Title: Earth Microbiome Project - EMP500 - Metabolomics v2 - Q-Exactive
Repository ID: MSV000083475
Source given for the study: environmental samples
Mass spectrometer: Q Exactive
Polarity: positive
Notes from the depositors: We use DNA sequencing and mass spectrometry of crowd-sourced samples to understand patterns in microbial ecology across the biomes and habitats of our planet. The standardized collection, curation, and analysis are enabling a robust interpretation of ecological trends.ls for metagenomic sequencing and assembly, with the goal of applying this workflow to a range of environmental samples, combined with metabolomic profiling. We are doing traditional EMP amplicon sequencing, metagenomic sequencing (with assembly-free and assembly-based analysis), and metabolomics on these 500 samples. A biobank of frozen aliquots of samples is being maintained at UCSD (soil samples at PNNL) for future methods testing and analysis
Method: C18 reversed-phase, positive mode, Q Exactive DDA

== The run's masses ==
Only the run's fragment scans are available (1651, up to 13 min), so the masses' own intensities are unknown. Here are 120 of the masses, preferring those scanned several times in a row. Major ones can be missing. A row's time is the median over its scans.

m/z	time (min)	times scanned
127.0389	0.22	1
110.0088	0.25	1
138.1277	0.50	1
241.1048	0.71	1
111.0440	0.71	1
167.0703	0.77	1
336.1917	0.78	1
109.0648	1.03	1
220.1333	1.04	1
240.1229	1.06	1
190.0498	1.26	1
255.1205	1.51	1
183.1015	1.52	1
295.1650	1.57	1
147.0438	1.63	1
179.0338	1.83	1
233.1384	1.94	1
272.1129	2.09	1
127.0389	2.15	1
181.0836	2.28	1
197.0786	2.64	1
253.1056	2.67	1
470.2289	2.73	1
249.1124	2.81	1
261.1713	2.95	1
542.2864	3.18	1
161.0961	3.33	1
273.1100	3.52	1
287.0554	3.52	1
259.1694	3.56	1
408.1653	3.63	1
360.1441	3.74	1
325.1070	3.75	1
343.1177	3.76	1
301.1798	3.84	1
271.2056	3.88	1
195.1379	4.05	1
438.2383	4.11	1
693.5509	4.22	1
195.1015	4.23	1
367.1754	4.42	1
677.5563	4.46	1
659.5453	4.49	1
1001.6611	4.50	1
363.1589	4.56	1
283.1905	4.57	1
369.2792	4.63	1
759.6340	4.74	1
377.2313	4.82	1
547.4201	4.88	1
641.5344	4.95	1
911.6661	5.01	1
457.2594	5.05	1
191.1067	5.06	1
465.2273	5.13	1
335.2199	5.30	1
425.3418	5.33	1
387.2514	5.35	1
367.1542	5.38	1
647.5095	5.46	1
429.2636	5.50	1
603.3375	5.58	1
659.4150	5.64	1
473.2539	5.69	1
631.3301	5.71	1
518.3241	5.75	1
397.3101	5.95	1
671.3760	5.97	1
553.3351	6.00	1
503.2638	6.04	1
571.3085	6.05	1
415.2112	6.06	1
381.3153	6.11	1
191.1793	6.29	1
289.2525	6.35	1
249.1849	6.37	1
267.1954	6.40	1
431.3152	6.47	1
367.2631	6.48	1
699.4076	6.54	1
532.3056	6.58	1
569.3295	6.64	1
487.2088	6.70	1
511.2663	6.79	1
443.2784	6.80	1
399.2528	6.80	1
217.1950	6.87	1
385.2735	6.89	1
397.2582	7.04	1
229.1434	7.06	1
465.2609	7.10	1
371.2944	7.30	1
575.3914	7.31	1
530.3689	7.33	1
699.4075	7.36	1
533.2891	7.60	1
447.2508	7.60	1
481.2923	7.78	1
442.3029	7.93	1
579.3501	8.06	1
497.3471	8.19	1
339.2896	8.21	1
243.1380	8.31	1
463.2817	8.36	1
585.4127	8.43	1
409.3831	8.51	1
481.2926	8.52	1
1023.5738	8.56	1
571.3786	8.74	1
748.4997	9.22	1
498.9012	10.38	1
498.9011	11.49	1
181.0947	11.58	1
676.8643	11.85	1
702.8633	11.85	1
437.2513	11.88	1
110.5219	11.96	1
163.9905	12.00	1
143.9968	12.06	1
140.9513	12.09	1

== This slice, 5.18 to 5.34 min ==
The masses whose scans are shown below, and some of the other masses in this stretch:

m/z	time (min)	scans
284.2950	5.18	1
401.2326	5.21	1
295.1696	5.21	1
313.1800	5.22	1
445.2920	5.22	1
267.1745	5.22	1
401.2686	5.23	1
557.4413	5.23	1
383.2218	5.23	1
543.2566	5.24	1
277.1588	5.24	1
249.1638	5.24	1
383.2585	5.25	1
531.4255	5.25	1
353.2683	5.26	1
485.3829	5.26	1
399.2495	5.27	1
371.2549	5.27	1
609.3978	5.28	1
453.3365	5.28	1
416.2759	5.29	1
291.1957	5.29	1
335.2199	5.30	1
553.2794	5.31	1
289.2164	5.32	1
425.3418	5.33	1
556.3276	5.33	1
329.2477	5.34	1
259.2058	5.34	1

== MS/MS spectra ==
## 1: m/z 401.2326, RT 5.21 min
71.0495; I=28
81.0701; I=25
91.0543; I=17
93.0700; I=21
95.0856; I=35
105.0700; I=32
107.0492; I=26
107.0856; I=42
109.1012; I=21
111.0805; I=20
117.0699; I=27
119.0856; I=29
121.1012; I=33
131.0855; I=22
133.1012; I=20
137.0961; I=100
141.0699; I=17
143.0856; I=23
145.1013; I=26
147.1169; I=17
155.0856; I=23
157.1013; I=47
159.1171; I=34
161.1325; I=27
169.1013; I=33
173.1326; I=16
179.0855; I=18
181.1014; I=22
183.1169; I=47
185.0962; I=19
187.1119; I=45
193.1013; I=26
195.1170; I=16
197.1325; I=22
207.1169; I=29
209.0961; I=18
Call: The ion is C24H33O5+. (p = 1.00)

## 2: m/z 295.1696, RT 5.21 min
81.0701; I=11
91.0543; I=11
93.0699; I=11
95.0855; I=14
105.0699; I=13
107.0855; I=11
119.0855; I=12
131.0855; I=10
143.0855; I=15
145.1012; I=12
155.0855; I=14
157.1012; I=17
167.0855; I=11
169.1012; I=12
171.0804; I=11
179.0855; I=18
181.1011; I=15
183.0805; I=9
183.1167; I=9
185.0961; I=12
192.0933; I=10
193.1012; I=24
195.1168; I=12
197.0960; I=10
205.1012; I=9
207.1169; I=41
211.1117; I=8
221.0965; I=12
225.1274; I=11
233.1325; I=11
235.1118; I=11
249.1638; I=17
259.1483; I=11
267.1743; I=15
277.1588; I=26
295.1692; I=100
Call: The ion is C20H23O2+. (p = 1.00) Likely class: Prenol lipids.

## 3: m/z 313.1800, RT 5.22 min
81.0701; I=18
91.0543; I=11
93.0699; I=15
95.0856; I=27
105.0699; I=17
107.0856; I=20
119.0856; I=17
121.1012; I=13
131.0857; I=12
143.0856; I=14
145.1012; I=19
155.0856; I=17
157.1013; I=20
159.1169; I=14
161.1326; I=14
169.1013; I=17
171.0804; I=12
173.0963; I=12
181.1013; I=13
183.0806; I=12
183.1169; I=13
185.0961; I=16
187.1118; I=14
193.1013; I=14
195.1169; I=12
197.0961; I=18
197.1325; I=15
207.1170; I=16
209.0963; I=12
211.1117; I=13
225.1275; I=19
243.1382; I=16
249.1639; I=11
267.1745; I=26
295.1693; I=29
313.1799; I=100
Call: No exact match. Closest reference: 7-hydroxy-1,4a-dimethyl-9-oxo-7-propan-2-yl-2,3,4,4b,5,6,10,10a-octahydrophenanthrene-1-carboxylic acid, CC(C)C1(O)C=C2C(=O)CC3C(C)(C(=O)O)CCCC3(C)C2CC1 ([M+H-H2O]+ 317.2111), shifted by -4.0313 (-H4). Ion formula C20H25O3+. The link is tentative.

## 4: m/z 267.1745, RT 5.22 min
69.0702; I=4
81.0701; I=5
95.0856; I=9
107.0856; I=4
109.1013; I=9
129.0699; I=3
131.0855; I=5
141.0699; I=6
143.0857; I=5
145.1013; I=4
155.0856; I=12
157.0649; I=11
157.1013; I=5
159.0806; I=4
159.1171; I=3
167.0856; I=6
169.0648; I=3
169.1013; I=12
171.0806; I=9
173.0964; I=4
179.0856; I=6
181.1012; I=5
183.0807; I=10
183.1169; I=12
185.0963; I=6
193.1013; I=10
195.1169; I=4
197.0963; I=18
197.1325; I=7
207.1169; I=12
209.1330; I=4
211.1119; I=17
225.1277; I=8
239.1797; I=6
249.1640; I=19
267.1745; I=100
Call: The ion is C19H23O+. (p = 1.00)

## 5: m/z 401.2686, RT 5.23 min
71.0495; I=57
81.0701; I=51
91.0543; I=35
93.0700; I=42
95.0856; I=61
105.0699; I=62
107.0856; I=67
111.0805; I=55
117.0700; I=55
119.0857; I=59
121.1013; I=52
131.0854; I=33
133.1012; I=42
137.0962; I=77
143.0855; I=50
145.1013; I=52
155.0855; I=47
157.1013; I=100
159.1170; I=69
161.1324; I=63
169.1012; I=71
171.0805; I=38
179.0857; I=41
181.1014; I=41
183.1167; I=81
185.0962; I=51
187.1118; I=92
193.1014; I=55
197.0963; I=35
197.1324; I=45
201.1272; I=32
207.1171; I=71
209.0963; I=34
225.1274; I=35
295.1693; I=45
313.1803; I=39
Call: Ion C25H37O4+, likely [M+H]+ of C25H36O4; structure open. (p = 0.84).
Possible structures for C25H36O4 [M+H]+ (probability): Cyclocitrinol, CC(O)C=CC(C)(O)C1CCC2C3=CC(=O)C4CC(=CCC(O)C4)C3CCC21C, p=0.16; Isocyclocitrinol B, CC=CC(O)C(C)(O)C1CCC2C3=CC(=O)C4CC(=CCC(O)C4)C3CCC21C, p=0.10; Neocyclocitrinol C, CC(=CC(O)C(C)O)C1CCC2C3=CC(=O)C4CC(=CCC(O)C4)C3CCC12C, p=0.07; none of these, p=0.67

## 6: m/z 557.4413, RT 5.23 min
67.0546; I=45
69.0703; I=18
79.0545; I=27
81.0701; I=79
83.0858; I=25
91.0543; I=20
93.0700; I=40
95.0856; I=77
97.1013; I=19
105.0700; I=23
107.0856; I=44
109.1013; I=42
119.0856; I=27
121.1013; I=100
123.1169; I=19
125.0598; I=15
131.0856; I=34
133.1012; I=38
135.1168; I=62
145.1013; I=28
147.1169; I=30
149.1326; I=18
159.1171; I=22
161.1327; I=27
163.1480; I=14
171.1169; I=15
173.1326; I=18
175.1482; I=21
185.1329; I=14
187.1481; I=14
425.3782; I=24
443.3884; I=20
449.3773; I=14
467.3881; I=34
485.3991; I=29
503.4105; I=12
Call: Ion C32H61O7+, likely [M+H]+ of C32H60O7; structure open. (p = 0.89)

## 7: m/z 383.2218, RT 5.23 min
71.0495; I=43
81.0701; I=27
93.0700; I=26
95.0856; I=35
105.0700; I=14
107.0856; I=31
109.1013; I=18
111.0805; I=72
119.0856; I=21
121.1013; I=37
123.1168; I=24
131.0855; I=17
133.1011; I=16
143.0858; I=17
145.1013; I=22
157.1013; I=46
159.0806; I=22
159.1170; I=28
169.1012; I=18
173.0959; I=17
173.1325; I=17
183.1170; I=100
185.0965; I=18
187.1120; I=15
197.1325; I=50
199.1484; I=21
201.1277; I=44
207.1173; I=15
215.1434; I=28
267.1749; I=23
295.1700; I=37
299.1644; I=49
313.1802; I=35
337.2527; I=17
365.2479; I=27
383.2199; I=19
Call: Ion formula probably C24H31O4+. (p = 0.66)

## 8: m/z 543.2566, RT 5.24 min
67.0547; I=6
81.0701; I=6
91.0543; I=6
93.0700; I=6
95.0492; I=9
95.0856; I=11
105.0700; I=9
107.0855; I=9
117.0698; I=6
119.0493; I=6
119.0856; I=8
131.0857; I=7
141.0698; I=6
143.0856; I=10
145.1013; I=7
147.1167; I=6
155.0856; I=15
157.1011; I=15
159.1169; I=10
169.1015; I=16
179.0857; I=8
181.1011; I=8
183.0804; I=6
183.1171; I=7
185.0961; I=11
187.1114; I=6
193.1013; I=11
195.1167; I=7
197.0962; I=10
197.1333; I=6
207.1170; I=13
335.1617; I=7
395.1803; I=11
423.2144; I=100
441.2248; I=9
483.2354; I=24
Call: Ion formula probably C28H40NaO9+. (p = 0.83) Likely class: Prenol lipids.

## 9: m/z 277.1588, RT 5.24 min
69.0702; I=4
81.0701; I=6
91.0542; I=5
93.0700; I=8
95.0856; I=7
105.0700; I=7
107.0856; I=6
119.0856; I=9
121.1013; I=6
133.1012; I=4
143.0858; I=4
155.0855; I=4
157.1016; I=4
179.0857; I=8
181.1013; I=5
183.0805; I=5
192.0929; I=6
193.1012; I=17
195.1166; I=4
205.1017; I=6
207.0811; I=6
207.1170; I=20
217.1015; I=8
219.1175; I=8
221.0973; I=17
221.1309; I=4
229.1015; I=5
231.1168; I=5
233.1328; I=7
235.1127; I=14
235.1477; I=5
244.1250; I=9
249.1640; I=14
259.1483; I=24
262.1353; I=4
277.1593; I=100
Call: The ion is C20H21O+. (p = 0.91)

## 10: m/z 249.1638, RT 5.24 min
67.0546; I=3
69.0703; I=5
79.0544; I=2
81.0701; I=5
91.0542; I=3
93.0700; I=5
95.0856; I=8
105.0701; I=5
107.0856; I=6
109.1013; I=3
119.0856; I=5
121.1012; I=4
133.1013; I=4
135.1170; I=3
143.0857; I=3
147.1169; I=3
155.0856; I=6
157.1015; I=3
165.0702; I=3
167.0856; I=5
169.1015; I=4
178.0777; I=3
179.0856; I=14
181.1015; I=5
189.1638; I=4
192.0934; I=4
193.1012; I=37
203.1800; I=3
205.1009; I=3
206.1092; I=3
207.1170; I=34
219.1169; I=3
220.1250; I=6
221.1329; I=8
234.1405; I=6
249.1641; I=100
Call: The ion is C19H21+. (p = 0.99)

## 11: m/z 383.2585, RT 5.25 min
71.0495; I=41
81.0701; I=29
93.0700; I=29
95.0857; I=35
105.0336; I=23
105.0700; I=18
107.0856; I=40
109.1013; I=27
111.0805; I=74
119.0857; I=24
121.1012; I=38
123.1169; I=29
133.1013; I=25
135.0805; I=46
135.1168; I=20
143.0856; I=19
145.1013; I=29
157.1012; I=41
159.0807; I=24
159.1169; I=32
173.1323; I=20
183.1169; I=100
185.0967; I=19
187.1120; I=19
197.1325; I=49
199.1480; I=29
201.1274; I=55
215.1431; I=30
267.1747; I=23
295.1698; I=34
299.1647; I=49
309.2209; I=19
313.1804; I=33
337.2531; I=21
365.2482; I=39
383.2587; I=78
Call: The ion is C25H35O3+. (p = 0.98)

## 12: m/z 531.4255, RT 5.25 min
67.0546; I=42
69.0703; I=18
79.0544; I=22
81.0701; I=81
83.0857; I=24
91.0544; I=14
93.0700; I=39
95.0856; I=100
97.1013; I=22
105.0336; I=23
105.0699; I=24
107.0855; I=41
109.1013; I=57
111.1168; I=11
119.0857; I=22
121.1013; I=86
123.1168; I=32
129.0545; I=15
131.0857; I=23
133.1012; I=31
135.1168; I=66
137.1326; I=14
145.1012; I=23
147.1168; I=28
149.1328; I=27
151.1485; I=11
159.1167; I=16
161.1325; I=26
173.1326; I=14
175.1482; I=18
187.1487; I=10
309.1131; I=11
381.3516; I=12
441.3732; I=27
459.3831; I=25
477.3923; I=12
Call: Ion formula probably C30H59O7+. (p = 0.57)

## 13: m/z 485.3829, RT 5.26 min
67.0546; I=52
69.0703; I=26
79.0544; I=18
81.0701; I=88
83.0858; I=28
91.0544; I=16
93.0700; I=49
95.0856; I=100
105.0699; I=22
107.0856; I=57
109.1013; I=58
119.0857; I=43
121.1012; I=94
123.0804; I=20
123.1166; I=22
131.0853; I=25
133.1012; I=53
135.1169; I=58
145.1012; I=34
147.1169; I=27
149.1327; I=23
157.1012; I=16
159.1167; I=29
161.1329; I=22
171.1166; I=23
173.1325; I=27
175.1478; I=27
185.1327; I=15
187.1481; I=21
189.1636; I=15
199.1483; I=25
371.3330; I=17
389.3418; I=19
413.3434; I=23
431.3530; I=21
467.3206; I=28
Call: Candidate ion formulas, none certain: C28H53O6+ 0.70. Top candidate: [M+H]+ of C28H52O6. Small ions: 109.1013 C8H13+, 107.0856 C8H11+, 95.0856 C7H11+, 81.0701 C6H9+, 67.0546 C5H7+.

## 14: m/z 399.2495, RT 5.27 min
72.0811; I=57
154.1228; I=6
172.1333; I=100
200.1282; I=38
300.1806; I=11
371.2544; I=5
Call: Ion C20H35N2O6+, likely [M+H]+ of C20H34N2O6; structure open. (p = 0.79). Likely class: Peptidomimetics.
Possible structures (probability): CC(C)C1NC(=O)C(C(C)C)OC(=O)C(C(C)C)NC(=O)C(C(C)C)OC1=O as [M+H]+ (in silico), p=0.15; 3,6-di(propan-2-yl)morpholine-2,5-dione, CC(C)C1NC(=O)C(C(C)C)OC1=O as [2M+H]+, p=0.03; none of these, p=0.82

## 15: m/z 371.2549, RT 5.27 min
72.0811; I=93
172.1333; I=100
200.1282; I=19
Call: Candidate ion formulas, none certain: C19H35N2O5+ 0.35. Small ions: 172.1333 C9H18NO2+, 72.0811 C4H10N+.

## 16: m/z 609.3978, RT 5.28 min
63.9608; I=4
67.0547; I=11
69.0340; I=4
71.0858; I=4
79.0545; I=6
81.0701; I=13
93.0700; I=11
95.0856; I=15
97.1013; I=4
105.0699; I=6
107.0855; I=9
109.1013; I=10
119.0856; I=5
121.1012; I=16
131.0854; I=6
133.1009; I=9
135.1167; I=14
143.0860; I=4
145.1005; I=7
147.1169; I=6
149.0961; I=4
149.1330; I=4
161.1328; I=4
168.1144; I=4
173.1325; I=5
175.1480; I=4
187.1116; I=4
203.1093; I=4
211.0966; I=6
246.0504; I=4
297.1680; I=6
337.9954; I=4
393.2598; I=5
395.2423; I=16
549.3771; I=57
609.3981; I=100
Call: Ion formula probably C32H58NaO9+. (p = 0.59)

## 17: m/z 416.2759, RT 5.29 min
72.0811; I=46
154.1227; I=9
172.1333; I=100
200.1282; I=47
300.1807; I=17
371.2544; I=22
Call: Elutes with scan 14, and together they fit one molecule, C20H34N2O6, as [M+H]+ there and [M+NH4]+ here. The ion is then C20H38N3O6+.
Possible structures for C20H34N2O6 [M+NH4]+ (probability): CC(C)C1NC(=O)C(C(C)C)OC(=O)C(C(C)C)NC(=O)C(C(C)C)OC1=O (in silico), p=0.17; none of these, p=0.83

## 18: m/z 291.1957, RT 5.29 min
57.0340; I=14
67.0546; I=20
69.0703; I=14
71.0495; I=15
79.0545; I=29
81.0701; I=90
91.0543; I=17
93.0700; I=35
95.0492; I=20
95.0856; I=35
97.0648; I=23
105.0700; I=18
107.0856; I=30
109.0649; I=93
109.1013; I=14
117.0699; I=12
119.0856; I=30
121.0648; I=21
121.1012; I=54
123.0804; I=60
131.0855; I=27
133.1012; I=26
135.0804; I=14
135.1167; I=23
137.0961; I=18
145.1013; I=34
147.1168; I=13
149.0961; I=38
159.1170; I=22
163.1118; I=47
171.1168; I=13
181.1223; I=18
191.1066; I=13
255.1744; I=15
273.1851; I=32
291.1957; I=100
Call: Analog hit: FA 18:3;O2 | [M+H-H2O]+ | delta -2.0157 | -H2. Ion formula C18H27O3+. Treat the relationship as a lead only.

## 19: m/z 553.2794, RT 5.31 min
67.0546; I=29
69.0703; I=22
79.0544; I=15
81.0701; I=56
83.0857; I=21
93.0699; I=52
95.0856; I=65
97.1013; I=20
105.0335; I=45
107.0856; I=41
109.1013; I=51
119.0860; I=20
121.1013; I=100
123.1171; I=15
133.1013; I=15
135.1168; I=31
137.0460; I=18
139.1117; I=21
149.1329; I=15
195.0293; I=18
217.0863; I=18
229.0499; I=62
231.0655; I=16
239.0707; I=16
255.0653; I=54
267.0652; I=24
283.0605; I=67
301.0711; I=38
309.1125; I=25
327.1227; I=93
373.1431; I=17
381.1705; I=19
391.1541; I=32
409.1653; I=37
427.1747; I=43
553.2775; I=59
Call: Ion formula probably C32H41O8+. (p = 0.59)

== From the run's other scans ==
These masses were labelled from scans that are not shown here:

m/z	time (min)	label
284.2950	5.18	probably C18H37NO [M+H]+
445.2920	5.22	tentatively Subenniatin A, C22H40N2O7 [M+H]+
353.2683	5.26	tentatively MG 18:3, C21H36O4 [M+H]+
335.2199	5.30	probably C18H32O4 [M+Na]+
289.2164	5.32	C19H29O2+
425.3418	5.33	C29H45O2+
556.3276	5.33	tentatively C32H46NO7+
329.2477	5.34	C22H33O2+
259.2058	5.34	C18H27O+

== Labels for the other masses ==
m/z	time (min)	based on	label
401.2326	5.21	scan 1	C24H33O5+
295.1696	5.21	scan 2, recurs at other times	C20H23O2+ (perhaps background, or a peak's tail)
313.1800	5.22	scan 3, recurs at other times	C20H25O3+ (perhaps background, or a peak's tail)
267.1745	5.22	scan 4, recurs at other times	C19H23O+ (perhaps background, or a peak's tail)
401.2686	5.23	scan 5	probably C25H36O4 [M+H]+
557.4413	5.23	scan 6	probably C32H60O7 [M+H]+
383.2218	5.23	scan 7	tentatively C24H31O4+
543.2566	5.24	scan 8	tentatively C28H40NaO9+
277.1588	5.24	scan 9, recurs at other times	C20H21O+ (perhaps background, or a peak's tail)
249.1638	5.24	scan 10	C19H21+
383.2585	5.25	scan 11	C25H35O3+
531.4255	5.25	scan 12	tentatively C30H59O7+
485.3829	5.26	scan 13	not assigned
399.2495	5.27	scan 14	probably C20H34N2O6 [M+H]+
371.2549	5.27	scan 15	not assigned
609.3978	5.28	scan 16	tentatively C32H58NaO9+
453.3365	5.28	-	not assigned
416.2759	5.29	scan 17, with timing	probably [M+NH4]+ of the molecule that gives 399.2495 (C20H34N2O6)
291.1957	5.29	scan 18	C18H27O3+
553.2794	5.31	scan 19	tentatively C32H41O8+

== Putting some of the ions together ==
- At 5.27 min, 2 masses probably come from one molecule, C20H34N2O6: 399.2495 [M+H]+ and 416.2759 [M+NH4]+.